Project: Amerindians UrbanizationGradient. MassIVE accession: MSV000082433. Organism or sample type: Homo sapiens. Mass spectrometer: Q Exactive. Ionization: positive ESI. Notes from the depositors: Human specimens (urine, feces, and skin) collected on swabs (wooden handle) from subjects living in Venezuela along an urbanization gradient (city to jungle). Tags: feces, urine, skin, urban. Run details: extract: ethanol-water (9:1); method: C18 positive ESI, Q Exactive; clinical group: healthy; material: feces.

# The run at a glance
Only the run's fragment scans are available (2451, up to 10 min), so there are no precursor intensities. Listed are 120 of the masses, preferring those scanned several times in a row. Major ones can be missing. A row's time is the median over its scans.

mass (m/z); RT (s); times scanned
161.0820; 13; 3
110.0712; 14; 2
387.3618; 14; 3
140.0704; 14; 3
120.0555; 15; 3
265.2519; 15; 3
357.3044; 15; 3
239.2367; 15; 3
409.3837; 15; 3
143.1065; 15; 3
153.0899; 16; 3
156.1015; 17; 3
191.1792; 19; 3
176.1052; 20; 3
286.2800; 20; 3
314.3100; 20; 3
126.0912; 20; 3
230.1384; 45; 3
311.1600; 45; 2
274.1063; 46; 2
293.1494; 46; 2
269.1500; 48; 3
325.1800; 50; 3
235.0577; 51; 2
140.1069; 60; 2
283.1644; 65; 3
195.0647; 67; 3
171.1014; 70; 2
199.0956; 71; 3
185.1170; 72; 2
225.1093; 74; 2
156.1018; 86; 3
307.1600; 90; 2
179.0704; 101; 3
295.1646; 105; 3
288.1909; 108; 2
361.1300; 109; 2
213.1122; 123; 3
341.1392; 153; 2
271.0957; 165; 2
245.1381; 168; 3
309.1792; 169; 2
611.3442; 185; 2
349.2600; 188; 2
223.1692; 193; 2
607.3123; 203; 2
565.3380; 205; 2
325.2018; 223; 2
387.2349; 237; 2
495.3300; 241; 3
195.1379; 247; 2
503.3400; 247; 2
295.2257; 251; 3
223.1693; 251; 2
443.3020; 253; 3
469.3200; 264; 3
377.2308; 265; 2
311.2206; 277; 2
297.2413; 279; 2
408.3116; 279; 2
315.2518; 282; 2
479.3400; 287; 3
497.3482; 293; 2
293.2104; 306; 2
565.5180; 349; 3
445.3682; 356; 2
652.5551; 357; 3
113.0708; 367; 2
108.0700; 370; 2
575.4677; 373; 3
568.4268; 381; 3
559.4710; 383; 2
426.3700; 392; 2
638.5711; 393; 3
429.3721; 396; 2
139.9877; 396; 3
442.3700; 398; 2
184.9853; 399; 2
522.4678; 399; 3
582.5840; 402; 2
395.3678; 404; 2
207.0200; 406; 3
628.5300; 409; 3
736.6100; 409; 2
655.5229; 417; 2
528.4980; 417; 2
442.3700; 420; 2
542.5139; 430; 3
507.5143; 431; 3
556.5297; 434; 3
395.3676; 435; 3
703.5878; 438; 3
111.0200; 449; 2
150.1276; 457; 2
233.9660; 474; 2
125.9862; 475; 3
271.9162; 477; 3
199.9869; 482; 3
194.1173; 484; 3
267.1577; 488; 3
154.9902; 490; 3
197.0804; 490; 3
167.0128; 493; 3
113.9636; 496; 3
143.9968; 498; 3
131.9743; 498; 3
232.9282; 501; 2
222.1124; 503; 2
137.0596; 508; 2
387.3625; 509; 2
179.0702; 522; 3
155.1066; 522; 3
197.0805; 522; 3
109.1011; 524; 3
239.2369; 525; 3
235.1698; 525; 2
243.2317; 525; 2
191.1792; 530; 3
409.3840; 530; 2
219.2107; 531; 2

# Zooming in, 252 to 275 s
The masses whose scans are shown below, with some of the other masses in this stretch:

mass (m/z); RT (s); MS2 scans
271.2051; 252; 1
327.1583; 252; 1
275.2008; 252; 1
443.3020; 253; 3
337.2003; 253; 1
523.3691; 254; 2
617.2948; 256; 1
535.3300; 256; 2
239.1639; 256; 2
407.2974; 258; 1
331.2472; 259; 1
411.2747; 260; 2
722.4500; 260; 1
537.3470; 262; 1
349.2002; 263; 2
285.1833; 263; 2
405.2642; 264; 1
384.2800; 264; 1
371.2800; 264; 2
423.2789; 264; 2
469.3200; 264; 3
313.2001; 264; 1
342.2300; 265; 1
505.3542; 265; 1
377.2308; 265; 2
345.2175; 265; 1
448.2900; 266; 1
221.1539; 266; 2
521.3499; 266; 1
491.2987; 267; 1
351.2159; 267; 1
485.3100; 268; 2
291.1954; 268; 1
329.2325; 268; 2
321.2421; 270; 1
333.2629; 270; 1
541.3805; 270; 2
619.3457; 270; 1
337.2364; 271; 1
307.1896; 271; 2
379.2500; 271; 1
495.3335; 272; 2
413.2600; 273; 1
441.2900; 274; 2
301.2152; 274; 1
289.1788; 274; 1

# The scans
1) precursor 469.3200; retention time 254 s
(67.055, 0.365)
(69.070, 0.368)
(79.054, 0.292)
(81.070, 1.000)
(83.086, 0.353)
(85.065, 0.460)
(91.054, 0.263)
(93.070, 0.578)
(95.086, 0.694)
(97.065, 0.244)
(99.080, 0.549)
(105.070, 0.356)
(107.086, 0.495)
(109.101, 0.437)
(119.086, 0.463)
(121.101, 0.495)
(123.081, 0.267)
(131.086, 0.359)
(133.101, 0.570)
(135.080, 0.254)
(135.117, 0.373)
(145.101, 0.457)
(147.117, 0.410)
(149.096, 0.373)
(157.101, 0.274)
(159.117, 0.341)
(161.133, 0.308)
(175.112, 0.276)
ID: Low-mass fragments fit 161.133 C12H17+, 159.117 C12H15+, 157.101 C12H13+, 147.117 C11H15+, 145.101 C11H13+, 131.086 C10H11+, 119.086 C9H11+, 109.101 C8H13+, 107.086 C8H11+, 105.070 C8H9+, 95.086 C7H11+, 93.070 C7H9+, 91.054 C7H7+, 83.086 C6H11+, 81.070 C6H9+, 79.054 C6H7+, 69.070 C5H9+, 67.055 C5H7+. Ranked ion formulas (unconfirmed): C32H41N2O+ 0.14.

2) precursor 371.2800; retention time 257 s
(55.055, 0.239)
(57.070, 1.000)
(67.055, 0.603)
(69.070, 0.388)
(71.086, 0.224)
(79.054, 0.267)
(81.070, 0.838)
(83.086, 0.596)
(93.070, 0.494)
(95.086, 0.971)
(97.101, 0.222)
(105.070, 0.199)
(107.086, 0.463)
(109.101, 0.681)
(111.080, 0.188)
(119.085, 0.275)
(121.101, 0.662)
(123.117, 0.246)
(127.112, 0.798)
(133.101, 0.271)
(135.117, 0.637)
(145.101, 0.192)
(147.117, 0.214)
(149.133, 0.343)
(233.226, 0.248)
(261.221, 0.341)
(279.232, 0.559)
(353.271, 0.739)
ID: Tentatively the lipid MG 18:2;O (C21H38O5, [M+H]+).
Peak assignments:
  55.055 C4H7+
  57.070 C4H9+
  67.055 C5H7+
  69.070 C5H9+
  71.086 C5H11+
  79.054 C6H7+
  81.070 C6H9+
  83.086 C6H11+
  93.070 C7H9+
  95.086 C7H11+
  97.101 C7H13+
  105.070 C8H9+
  107.086 C8H11+
  109.101 C8H13+
  111.080 C7H11O+
  119.085 C9H11+
  123.117 C9H15+
  127.112 C8H15O+
  145.101 C11H13+
  147.117 C11H15+
  149.133 C11H17+
  233.226 C17H29+
  261.221 C18H29O+
  279.232 C18H31O2+ (loss of C3H8O3)
  353.271 C21H37O4+ (loss of H2O)

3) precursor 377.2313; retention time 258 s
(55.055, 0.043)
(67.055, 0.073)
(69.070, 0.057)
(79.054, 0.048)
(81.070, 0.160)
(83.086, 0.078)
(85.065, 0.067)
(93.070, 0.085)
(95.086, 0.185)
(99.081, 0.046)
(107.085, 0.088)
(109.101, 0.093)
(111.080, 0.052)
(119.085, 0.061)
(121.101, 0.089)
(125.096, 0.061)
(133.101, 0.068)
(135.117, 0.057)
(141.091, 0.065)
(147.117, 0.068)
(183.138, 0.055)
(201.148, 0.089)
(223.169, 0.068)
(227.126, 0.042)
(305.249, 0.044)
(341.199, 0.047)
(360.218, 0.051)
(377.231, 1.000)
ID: Ion formula C22H33O5+; adduct and structure open.
Peak assignments:
  55.055 C4H7+
  67.055 C5H7+
  69.070 C5H9+
  79.054 C6H7+
  81.070 C6H9+
  83.086 C6H11+
  85.065 C5H9O+
  93.070 C7H9+
  95.086 C7H11+
  99.081 C6H11O+
  107.085 C8H11+
  109.101 C8H13+
  111.080 C7H11O+
  119.085 C9H11+
  125.096 C8H13O+
  141.091 C8H13O2+
  147.117 C11H15+
  183.138 C11H19O2+
  201.148 C11H21O3+
  223.169 C14H23O2+
  227.126 C12H19O4+
  305.249 C20H33O2+ (loss of C2O3)
  377.231 C22H33O5+ (precursor)

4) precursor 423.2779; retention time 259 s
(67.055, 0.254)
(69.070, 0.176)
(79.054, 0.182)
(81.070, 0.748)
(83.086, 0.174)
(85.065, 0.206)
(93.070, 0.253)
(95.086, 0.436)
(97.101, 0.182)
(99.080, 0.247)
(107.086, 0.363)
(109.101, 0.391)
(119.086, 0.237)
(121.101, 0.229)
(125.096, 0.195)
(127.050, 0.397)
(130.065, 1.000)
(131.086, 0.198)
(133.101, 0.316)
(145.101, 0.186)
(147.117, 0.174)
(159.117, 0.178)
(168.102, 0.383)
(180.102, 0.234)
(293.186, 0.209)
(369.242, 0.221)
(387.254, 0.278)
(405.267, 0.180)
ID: Neutral losses: H2O to 405.267. Low-mass fragments fit 159.117 C12H15+, 147.117 C11H15+, 145.101 C11H13+, 131.086 C10H11+, 130.065 C9H8N+, 119.086 C9H11+, 109.101 C8H13+, 107.086 C8H11+, 97.101 C7H13+, 95.086 C7H11+, 93.070 C7H9+, 83.086 C6H11+, 81.070 C6H9+, 79.054 C6H7+, 69.070 C5H9+, 67.055 C5H7+.

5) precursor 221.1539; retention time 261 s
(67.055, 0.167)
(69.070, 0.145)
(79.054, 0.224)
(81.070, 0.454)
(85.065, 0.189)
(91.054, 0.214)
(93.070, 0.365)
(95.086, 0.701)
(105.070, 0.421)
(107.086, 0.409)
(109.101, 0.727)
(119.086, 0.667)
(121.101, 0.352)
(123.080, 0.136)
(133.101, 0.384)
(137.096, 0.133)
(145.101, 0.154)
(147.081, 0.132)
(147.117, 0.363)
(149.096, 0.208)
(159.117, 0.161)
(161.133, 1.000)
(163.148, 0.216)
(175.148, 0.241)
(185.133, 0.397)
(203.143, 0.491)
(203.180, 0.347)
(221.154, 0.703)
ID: Ion formula C14H21O2+; adduct and structure open.
Peak assignments:
  67.055 C5H7+
  69.070 C5H9+
  79.054 C6H7+
  81.070 C6H9+
  85.065 C5H9O+
  91.054 C7H7+
  93.070 C7H9+
  95.086 C7H11+
  105.070 C8H9+
  107.086 C8H11+
  109.101 C8H13+
  119.086 C9H11+
  123.080 C8H11O+ (loss of C6H10O)
  137.096 C9H13O+ (loss of C5H8O)
  145.101 C11H13+ (loss of C3H8O2)
  147.081 C10H11O+ (loss of C4H10O)
  147.117 C11H15+ (loss of C3H6O2)
  149.096 C10H13O+ (loss of C4H8O)
  159.117 C12H15+ (loss of C2H6O2)
  161.133 C12H17+ (loss of C2H4O2)
  163.148 C12H19+ (loss of C2H2O2)
  175.148 C13H19+ (loss of CH2O2)
  185.133 C14H17+ (loss of 2 H2O)
  203.143 C14H19O+ (loss of H2O)
  221.154 C14H21O2+ (precursor)

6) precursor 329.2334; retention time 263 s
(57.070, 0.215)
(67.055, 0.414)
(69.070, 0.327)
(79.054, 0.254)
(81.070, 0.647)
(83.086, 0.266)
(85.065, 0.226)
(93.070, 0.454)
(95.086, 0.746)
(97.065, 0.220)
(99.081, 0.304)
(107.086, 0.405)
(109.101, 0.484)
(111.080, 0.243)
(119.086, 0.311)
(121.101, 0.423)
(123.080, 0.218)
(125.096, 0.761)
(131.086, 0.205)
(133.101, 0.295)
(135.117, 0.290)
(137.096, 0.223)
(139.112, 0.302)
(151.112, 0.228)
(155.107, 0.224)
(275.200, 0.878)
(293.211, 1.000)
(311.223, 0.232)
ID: Ion formula C18H33O5+; adduct and structure open.
Peak assignments:
  57.070 C4H9+
  67.055 C5H7+
  69.070 C5H9+
  79.054 C6H7+
  81.070 C6H9+
  83.086 C6H11+
  85.065 C5H9O+
  93.070 C7H9+
  95.086 C7H11+
  97.065 C6H9O+
  99.081 C6H11O+
  107.086 C8H11+
  109.101 C8H13+
  111.080 C7H11O+
  119.086 C9H11+
  123.080 C8H11O+
  125.096 C8H13O+
  131.086 C10H11+
  137.096 C9H13O+
  139.112 C9H15O+
  151.112 C10H15O+
  155.107 C9H15O2+
  275.200 C18H27O2+ (loss of 3 H2O)
  293.211 C18H29O3+ (loss of 2 H2O)
  311.223 C18H31O4+ (loss of H2O)

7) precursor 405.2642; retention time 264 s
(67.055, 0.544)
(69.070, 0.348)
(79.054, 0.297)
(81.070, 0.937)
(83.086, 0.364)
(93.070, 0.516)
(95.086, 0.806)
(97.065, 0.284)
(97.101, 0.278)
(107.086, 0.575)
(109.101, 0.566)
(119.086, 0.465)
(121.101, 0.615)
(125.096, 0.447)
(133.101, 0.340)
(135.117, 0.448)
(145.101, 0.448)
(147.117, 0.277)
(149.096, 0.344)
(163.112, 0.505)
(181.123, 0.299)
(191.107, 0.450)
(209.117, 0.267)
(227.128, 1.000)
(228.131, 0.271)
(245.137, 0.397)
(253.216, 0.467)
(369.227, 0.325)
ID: Tentative composition C24H37O5+. A better scan would help confirm this.
Peak assignments:
  67.055 C5H7+
  69.070 C5H9+
  79.054 C6H7+
  81.070 C6H9+
  83.086 C6H11+
  93.070 C7H9+
  95.086 C7H11+
  97.065 C6H9O+
  97.101 C7H13+
  107.086 C8H11+
  109.101 C8H13+
  119.086 C9H11+
  125.096 C8H13O+
  145.101 C11H13+
  147.117 C11H15+
  149.096 C10H13O+
  163.112 C11H15O+
  181.123 C11H17O2+
  191.107 C12H15O2+
  209.117 C12H17O3+
  227.128 C12H19O4+
  245.137 C12H21O5+
  253.216 C16H29O2+

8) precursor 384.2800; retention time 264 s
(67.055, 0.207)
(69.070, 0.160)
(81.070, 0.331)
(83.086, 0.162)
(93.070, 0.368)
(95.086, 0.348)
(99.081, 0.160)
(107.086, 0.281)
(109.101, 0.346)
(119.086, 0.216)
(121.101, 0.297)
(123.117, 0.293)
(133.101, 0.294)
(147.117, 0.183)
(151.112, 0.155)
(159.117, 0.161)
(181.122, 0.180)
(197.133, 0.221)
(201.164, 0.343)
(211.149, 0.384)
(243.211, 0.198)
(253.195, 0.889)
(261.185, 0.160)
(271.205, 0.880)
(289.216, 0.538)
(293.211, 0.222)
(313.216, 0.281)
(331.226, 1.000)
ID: Low-mass fragments fit 159.117 C12H15+, 147.117 C11H15+, 123.117 C9H15+, 119.086 C9H11+, 109.101 C8H13+, 107.086 C8H11+, 95.086 C7H11+, 93.070 C7H9+, 83.086 C6H11+, 81.070 C6H9+, 69.070 C5H9+, 67.055 C5H7+.

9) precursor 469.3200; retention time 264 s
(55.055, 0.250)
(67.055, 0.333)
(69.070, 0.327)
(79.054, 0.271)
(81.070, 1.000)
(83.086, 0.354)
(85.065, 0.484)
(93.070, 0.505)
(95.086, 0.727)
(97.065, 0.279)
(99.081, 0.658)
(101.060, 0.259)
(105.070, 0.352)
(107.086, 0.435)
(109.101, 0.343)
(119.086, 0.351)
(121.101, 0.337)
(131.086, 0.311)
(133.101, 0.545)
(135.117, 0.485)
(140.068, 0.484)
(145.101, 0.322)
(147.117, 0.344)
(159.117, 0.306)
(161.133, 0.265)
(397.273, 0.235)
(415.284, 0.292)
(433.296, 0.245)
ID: Low-mass fragments fit 161.133 C12H17+, 159.117 C12H15+, 147.117 C11H15+, 145.101 C11H13+, 131.086 C10H11+, 119.086 C9H11+, 109.101 C8H13+, 107.086 C8H11+, 105.070 C8H9+, 95.086 C7H11+, 93.070 C7H9+, 83.086 C6H11+, 81.070 C6H9+, 79.054 C6H7+, 69.070 C5H9+, 67.055 C5H7+, 55.055 C4H7+. Ranked ion formulas (unconfirmed): C32H41N2O+ 0.11.

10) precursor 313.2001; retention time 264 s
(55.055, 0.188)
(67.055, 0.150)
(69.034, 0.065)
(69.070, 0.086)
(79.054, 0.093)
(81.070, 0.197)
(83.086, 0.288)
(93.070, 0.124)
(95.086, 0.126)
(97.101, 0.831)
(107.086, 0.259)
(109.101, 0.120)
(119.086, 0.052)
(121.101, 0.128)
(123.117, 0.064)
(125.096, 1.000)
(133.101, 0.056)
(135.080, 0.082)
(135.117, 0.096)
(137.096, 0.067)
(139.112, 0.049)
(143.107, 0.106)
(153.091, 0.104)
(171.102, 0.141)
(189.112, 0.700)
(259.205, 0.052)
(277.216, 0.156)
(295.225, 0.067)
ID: Tentative composition C17H29O5+.
Peak assignments:
  55.055 C4H7+
  67.055 C5H7+
  69.034 C4H5O+
  69.070 C5H9+
  79.054 C6H7+
  81.070 C6H9+
  83.086 C6H11+
  93.070 C7H9+
  95.086 C7H11+
  97.101 C7H13+
  107.086 C8H11+
  109.101 C8H13+
  119.086 C9H11+
  123.117 C9H15+
  125.096 C8H13O+
  135.080 C9H11O+
  137.096 C9H13O+
  139.112 C9H15O+
  143.107 C8H15O2+
  153.091 C9H13O2+
  171.102 C9H15O3+
  189.112 C9H17O4+

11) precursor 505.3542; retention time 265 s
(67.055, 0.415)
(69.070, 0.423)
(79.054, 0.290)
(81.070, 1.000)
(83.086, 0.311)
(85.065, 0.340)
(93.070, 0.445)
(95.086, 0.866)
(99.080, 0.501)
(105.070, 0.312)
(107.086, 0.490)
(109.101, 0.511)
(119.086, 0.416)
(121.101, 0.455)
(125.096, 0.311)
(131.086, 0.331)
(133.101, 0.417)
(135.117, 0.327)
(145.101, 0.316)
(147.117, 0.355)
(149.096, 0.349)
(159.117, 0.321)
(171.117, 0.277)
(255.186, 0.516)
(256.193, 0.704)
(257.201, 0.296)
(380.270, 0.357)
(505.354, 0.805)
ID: Tentative composition C30H49O6+.
Peak assignments:
  67.055 C5H7+
  69.070 C5H9+
  79.054 C6H7+
  81.070 C6H9+
  83.086 C6H11+
  85.065 C5H9O+
  93.070 C7H9+
  95.086 C7H11+
  99.080 C6H11O+
  105.070 C8H9+
  107.086 C8H11+
  109.101 C8H13+
  119.086 C9H11+
  125.096 C8H13O+
  131.086 C10H11+
  145.101 C11H13+
  147.117 C11H15+
  149.096 C10H13O+
  159.117 C12H15+
  171.117 C13H15+
  505.354 C30H49O6+ (precursor)

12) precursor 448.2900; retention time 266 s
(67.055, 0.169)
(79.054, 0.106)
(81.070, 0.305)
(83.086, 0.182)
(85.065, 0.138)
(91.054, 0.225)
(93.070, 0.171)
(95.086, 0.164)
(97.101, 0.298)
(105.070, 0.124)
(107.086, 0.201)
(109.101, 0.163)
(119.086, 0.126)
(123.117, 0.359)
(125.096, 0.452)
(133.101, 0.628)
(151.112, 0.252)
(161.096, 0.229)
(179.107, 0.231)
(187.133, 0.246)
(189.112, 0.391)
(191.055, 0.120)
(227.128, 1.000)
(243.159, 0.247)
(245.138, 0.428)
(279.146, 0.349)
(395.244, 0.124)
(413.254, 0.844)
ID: Tentative composition C22H42NO8+.
Peak assignments:
  67.055 C5H7+
  79.054 C6H7+
  81.070 C6H9+
  83.086 C6H11+
  85.065 C5H9O+
  91.054 C7H7+
  93.070 C7H9+
  95.086 C7H11+
  97.101 C7H13+
  105.070 C8H9+
  107.086 C8H11+
  109.101 C8H13+
  119.086 C9H11+
  123.117 C9H15+
  125.096 C8H13O+
  151.112 C10H15O+
  161.096 C11H13O+
  179.107 C11H15O2+
  187.133 C10H19O3+
  189.112 C9H17O4+
  191.055 C7H11O6+
  227.128 C12H19O4+
  243.159 C13H23O4+
  245.138 C12H21O5+
  395.244 C22H35O6+ (loss of 2 H2O + NH3)
  413.254 C22H37O7+ (loss of H2O + NH3)

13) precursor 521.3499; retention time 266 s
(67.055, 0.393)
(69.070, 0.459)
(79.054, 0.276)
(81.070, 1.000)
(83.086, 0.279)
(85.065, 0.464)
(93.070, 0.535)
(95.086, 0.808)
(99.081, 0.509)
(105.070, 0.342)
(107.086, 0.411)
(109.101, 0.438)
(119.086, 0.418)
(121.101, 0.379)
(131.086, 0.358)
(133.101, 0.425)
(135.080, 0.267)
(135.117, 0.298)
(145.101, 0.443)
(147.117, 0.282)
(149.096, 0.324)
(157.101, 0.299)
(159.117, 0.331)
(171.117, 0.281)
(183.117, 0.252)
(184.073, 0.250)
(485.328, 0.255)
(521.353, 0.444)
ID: Tentative composition C30H49O7+. Another ion of the same compound would help confirm this.
Peak assignments:
  67.055 C5H7+
  69.070 C5H9+
  79.054 C6H7+
  81.070 C6H9+
  83.086 C6H11+
  85.065 C5H9O+
  93.070 C7H9+
  95.086 C7H11+
  99.081 C6H11O+
  105.070 C8H9+
  107.086 C8H11+
  109.101 C8H13+
  119.086 C9H11+
  131.086 C10H11+
  135.080 C9H11O+
  145.101 C11H13+
  147.117 C11H15+
  149.096 C10H13O+
  157.101 C12H13+
  159.117 C12H15+
  171.117 C13H15+
  183.117 C14H15+
  485.328 C30H45O5+ (loss of 2 H2O)
  521.353 C30H49O7+ (precursor)

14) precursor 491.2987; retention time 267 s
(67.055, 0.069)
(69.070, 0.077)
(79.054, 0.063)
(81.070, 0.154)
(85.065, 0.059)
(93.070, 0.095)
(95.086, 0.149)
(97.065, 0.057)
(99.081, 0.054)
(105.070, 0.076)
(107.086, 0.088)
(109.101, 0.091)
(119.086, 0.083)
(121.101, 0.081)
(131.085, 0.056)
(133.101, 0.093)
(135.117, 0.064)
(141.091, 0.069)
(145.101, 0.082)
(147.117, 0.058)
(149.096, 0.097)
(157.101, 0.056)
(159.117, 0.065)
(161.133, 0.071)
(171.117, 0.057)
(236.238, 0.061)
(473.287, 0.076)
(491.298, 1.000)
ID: Neutral losses: H2O to 473.287. Ranked ion formulas (unconfirmed): C28H43O7+ 0.84. Assuming C28H43O7+: assigned product ions: 473.287 C28H41O6+, 171.117 C13H15+, 161.133 C12H17+, 159.117 C12H15+, 157.101 C12H13+, 149.096 C10H13O+, 147.117 C11H15+, 145.101 C11H13+, 141.091 C8H13O2+, 131.085 C10H11+, 119.086 C9H11+, 109.101 C8H13+, 107.086 C8H11+, 105.070 C8H9+, 99.081 C6H11O+, 97.065 C6H9O+, 95.086 C7H11+, 93.070 C7H9+, 85.065 C5H9O+, 81.070 C6H9+, 79.054 C6H7+, 69.070 C5H9+, 67.055 C5H7+.

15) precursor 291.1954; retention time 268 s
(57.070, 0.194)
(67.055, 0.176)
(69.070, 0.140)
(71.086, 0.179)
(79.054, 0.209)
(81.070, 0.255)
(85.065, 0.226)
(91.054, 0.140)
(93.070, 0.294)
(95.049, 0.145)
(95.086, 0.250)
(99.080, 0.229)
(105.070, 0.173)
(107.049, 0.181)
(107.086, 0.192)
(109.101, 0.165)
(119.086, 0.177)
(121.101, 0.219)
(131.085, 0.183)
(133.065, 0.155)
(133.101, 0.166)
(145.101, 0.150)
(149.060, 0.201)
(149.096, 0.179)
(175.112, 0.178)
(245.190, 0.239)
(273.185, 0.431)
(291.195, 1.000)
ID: Ion formula C18H27O3+; adduct and structure open.
Peak assignments:
  57.070 C4H9+
  67.055 C5H7+
  69.070 C5H9+
  71.086 C5H11+
  79.054 C6H7+
  81.070 C6H9+
  85.065 C5H9O+
  91.054 C7H7+
  93.070 C7H9+
  95.049 C6H7O+
  95.086 C7H11+
  99.080 C6H11O+
  105.070 C8H9+
  107.049 C7H7O+
  107.086 C8H11+
  109.101 C8H13+
  119.086 C9H11+
  131.085 C10H11+
  133.065 C9H9O+
  145.101 C11H13+
  149.060 C9H9O2+
  149.096 C10H13O+
  175.112 C12H15O+
  245.190 C17H25O+ (loss of CH2O2)
  273.185 C18H25O2+ (loss of H2O)
  291.195 C18H27O3+ (precursor)

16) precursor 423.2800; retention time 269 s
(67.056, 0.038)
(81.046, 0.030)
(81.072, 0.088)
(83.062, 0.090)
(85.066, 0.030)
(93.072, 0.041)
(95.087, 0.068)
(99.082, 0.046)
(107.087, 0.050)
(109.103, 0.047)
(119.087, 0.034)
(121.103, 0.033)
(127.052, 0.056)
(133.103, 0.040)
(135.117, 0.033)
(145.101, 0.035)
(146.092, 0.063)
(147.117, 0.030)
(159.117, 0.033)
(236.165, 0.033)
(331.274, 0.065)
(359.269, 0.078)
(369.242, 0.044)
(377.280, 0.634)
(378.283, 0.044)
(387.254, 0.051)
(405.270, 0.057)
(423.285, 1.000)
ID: Low-mass fragments fit 159.117 C12H15+, 145.101 C11H13+.

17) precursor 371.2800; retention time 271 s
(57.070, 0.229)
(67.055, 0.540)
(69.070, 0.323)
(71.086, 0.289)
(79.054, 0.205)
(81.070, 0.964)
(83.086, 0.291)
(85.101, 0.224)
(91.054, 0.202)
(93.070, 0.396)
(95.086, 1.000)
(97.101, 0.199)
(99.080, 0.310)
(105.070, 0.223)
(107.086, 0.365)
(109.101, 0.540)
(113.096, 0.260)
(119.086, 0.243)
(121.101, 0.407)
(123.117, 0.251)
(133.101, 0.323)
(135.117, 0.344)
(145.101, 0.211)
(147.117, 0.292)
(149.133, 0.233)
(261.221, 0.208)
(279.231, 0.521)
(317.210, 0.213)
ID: Likely formula C21H38O5 ([M+H]+, ion C21H39O5+).
Peak assignments:
  57.070 C4H9+
  67.055 C5H7+
  69.070 C5H9+
  71.086 C5H11+
  79.054 C6H7+
  81.070 C6H9+
  83.086 C6H11+
  85.101 C6H13+
  91.054 C7H7+
  93.070 C7H9+
  95.086 C7H11+
  97.101 C7H13+
  99.080 C6H11O+
  105.070 C8H9+
  107.086 C8H11+
  109.101 C8H13+
  113.096 C7H13O+
  119.086 C9H11+
  123.117 C9H15+
  145.101 C11H13+
  147.117 C11H15+
  149.133 C11H17+
  261.221 C18H29O+
  279.231 C18H31O2+ (loss of C3H8O3)

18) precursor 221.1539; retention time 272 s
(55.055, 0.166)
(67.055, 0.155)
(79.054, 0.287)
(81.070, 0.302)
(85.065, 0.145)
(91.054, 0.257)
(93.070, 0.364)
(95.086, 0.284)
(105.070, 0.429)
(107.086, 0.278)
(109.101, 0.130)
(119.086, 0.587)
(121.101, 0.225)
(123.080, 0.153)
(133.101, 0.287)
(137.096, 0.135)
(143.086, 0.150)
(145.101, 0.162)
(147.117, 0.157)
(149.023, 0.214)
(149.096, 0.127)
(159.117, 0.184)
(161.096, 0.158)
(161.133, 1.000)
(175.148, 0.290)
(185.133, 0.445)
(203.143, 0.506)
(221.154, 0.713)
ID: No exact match. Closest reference: Walleminone, C=C1CC(O)C(O)C(C)C(=O)CC2C1CC2(C)C ([M+H-H2O]+ 235.1693), shifted by -14.0157 (-CH2). Ion formula C14H21O2+. The formula is firmer than the structure.
Peak assignments:
  55.055 C4H7+
  67.055 C5H7+
  79.054 C6H7+
  81.070 C6H9+
  91.054 C7H7+
  93.070 C7H9+
  95.086 C7H11+
  105.070 C8H9+
  107.086 C8H11+
  109.101 C8H13+
  119.086 C9H11+
  123.080 C8H11O+ (loss of C6H10O)
  137.096 C9H13O+ (loss of C5H8O)
  143.086 C11H11+
  145.101 C11H13+ (loss of C3H8O2)
  147.117 C11H15+ (loss of C3H6O2)
  149.096 C10H13O+ (loss of C4H8O)
  159.117 C12H15+ (loss of C2H6O2)
  161.096 C11H13O+ (loss of C3H8O)
  161.133 C12H17+ (loss of C2H4O2)
  175.148 C13H19+ (loss of CH2O2)
  185.133 C14H17+ (loss of 2 H2O)
  203.143 C14H19O+ (loss of H2O)
  221.154 C14H21O2+ (precursor)

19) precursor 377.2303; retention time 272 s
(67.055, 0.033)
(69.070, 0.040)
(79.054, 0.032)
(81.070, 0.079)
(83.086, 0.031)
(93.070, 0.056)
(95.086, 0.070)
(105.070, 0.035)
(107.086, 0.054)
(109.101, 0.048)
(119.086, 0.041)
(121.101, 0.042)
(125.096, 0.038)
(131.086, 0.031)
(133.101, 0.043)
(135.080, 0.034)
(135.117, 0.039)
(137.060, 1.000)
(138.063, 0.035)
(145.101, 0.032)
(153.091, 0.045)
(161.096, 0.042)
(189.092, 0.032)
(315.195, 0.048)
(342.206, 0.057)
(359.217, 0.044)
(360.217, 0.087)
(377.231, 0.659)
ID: Ion formula C22H33O5+; adduct and structure open.
Peak assignments:
  81.070 C6H9+
  93.070 C7H9+
  95.086 C7H11+
  107.086 C8H11+
  109.101 C8H13+
  119.086 C9H11+
  137.060 C8H9O2+
  153.091 C9H13O2+
  161.096 C11H13O+
  315.195 C20H27O3+ (loss of C2H6O2)
  377.231 C22H33O5+ (precursor)

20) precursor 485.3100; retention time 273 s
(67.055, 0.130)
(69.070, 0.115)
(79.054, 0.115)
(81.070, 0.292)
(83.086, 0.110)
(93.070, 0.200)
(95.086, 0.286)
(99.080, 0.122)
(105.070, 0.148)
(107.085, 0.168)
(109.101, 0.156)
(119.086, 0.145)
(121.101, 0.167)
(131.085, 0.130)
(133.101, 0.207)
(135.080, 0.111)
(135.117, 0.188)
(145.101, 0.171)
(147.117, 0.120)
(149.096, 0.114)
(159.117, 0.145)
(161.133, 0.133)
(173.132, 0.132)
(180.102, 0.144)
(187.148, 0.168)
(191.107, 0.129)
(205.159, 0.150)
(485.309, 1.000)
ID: Likely formula C26H44O8 ([M+H]+, ion C26H45O8+).
Peak assignments:
  67.055 C5H7+
  69.070 C5H9+
  79.054 C6H7+
  81.070 C6H9+
  83.086 C6H11+
  93.070 C7H9+
  95.086 C7H11+
  99.080 C6H11O+
  105.070 C8H9+
  107.085 C8H11+
  109.101 C8H13+
  119.086 C9H11+
  131.085 C10H11+
  135.080 C9H11O+
  145.101 C11H13+
  147.117 C11H15+
  149.096 C10H13O+
  159.117 C12H15+
  161.133 C12H17+
  173.132 C13H17+
  187.148 C14H19+
  191.107 C12H15O2+
  205.159 C14H21O+
  485.309 C26H45O8+ (precursor)

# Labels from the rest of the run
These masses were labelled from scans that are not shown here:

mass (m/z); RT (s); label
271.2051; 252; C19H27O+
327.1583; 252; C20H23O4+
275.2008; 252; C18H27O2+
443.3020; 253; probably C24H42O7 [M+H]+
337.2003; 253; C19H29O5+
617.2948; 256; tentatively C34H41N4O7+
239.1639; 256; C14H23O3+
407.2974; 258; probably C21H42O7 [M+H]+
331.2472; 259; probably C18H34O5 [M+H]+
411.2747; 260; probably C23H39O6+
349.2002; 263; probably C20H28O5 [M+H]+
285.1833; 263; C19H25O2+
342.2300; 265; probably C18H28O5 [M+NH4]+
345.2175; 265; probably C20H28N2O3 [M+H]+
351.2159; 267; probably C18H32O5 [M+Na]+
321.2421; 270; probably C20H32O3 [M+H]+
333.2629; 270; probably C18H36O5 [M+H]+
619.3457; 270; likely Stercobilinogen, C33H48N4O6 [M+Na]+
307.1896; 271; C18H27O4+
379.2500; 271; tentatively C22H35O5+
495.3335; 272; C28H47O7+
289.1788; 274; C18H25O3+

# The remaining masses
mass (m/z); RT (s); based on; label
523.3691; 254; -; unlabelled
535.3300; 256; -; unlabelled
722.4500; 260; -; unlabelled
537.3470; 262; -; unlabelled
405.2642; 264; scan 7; tentatively C24H37O5+
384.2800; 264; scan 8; unlabelled
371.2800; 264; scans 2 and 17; tentatively MG 18:2;O, C21H38O5 [M+H]+
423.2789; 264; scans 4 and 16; unlabelled
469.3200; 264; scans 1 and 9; unlabelled
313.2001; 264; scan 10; tentatively C17H29O5+
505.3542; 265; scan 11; tentatively C30H49O6+
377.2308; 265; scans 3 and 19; C22H33O5+
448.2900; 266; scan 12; tentatively C22H42NO8+
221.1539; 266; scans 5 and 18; C14H21O2+
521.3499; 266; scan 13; tentatively C30H49O7+
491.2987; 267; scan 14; unlabelled
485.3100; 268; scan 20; probably C26H44O8 [M+H]+
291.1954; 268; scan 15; C18H27O3+
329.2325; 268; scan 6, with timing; probably [M+H]+ of the molecule that gives 351.2159 (C18H32O5)
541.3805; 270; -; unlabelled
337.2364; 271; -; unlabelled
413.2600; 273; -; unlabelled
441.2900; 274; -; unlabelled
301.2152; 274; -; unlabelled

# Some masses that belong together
- At 267 s, 2 masses probably come from one molecule, C18H32O5: 351.2159 [M+Na]+ and 329.2325 [M+H]+.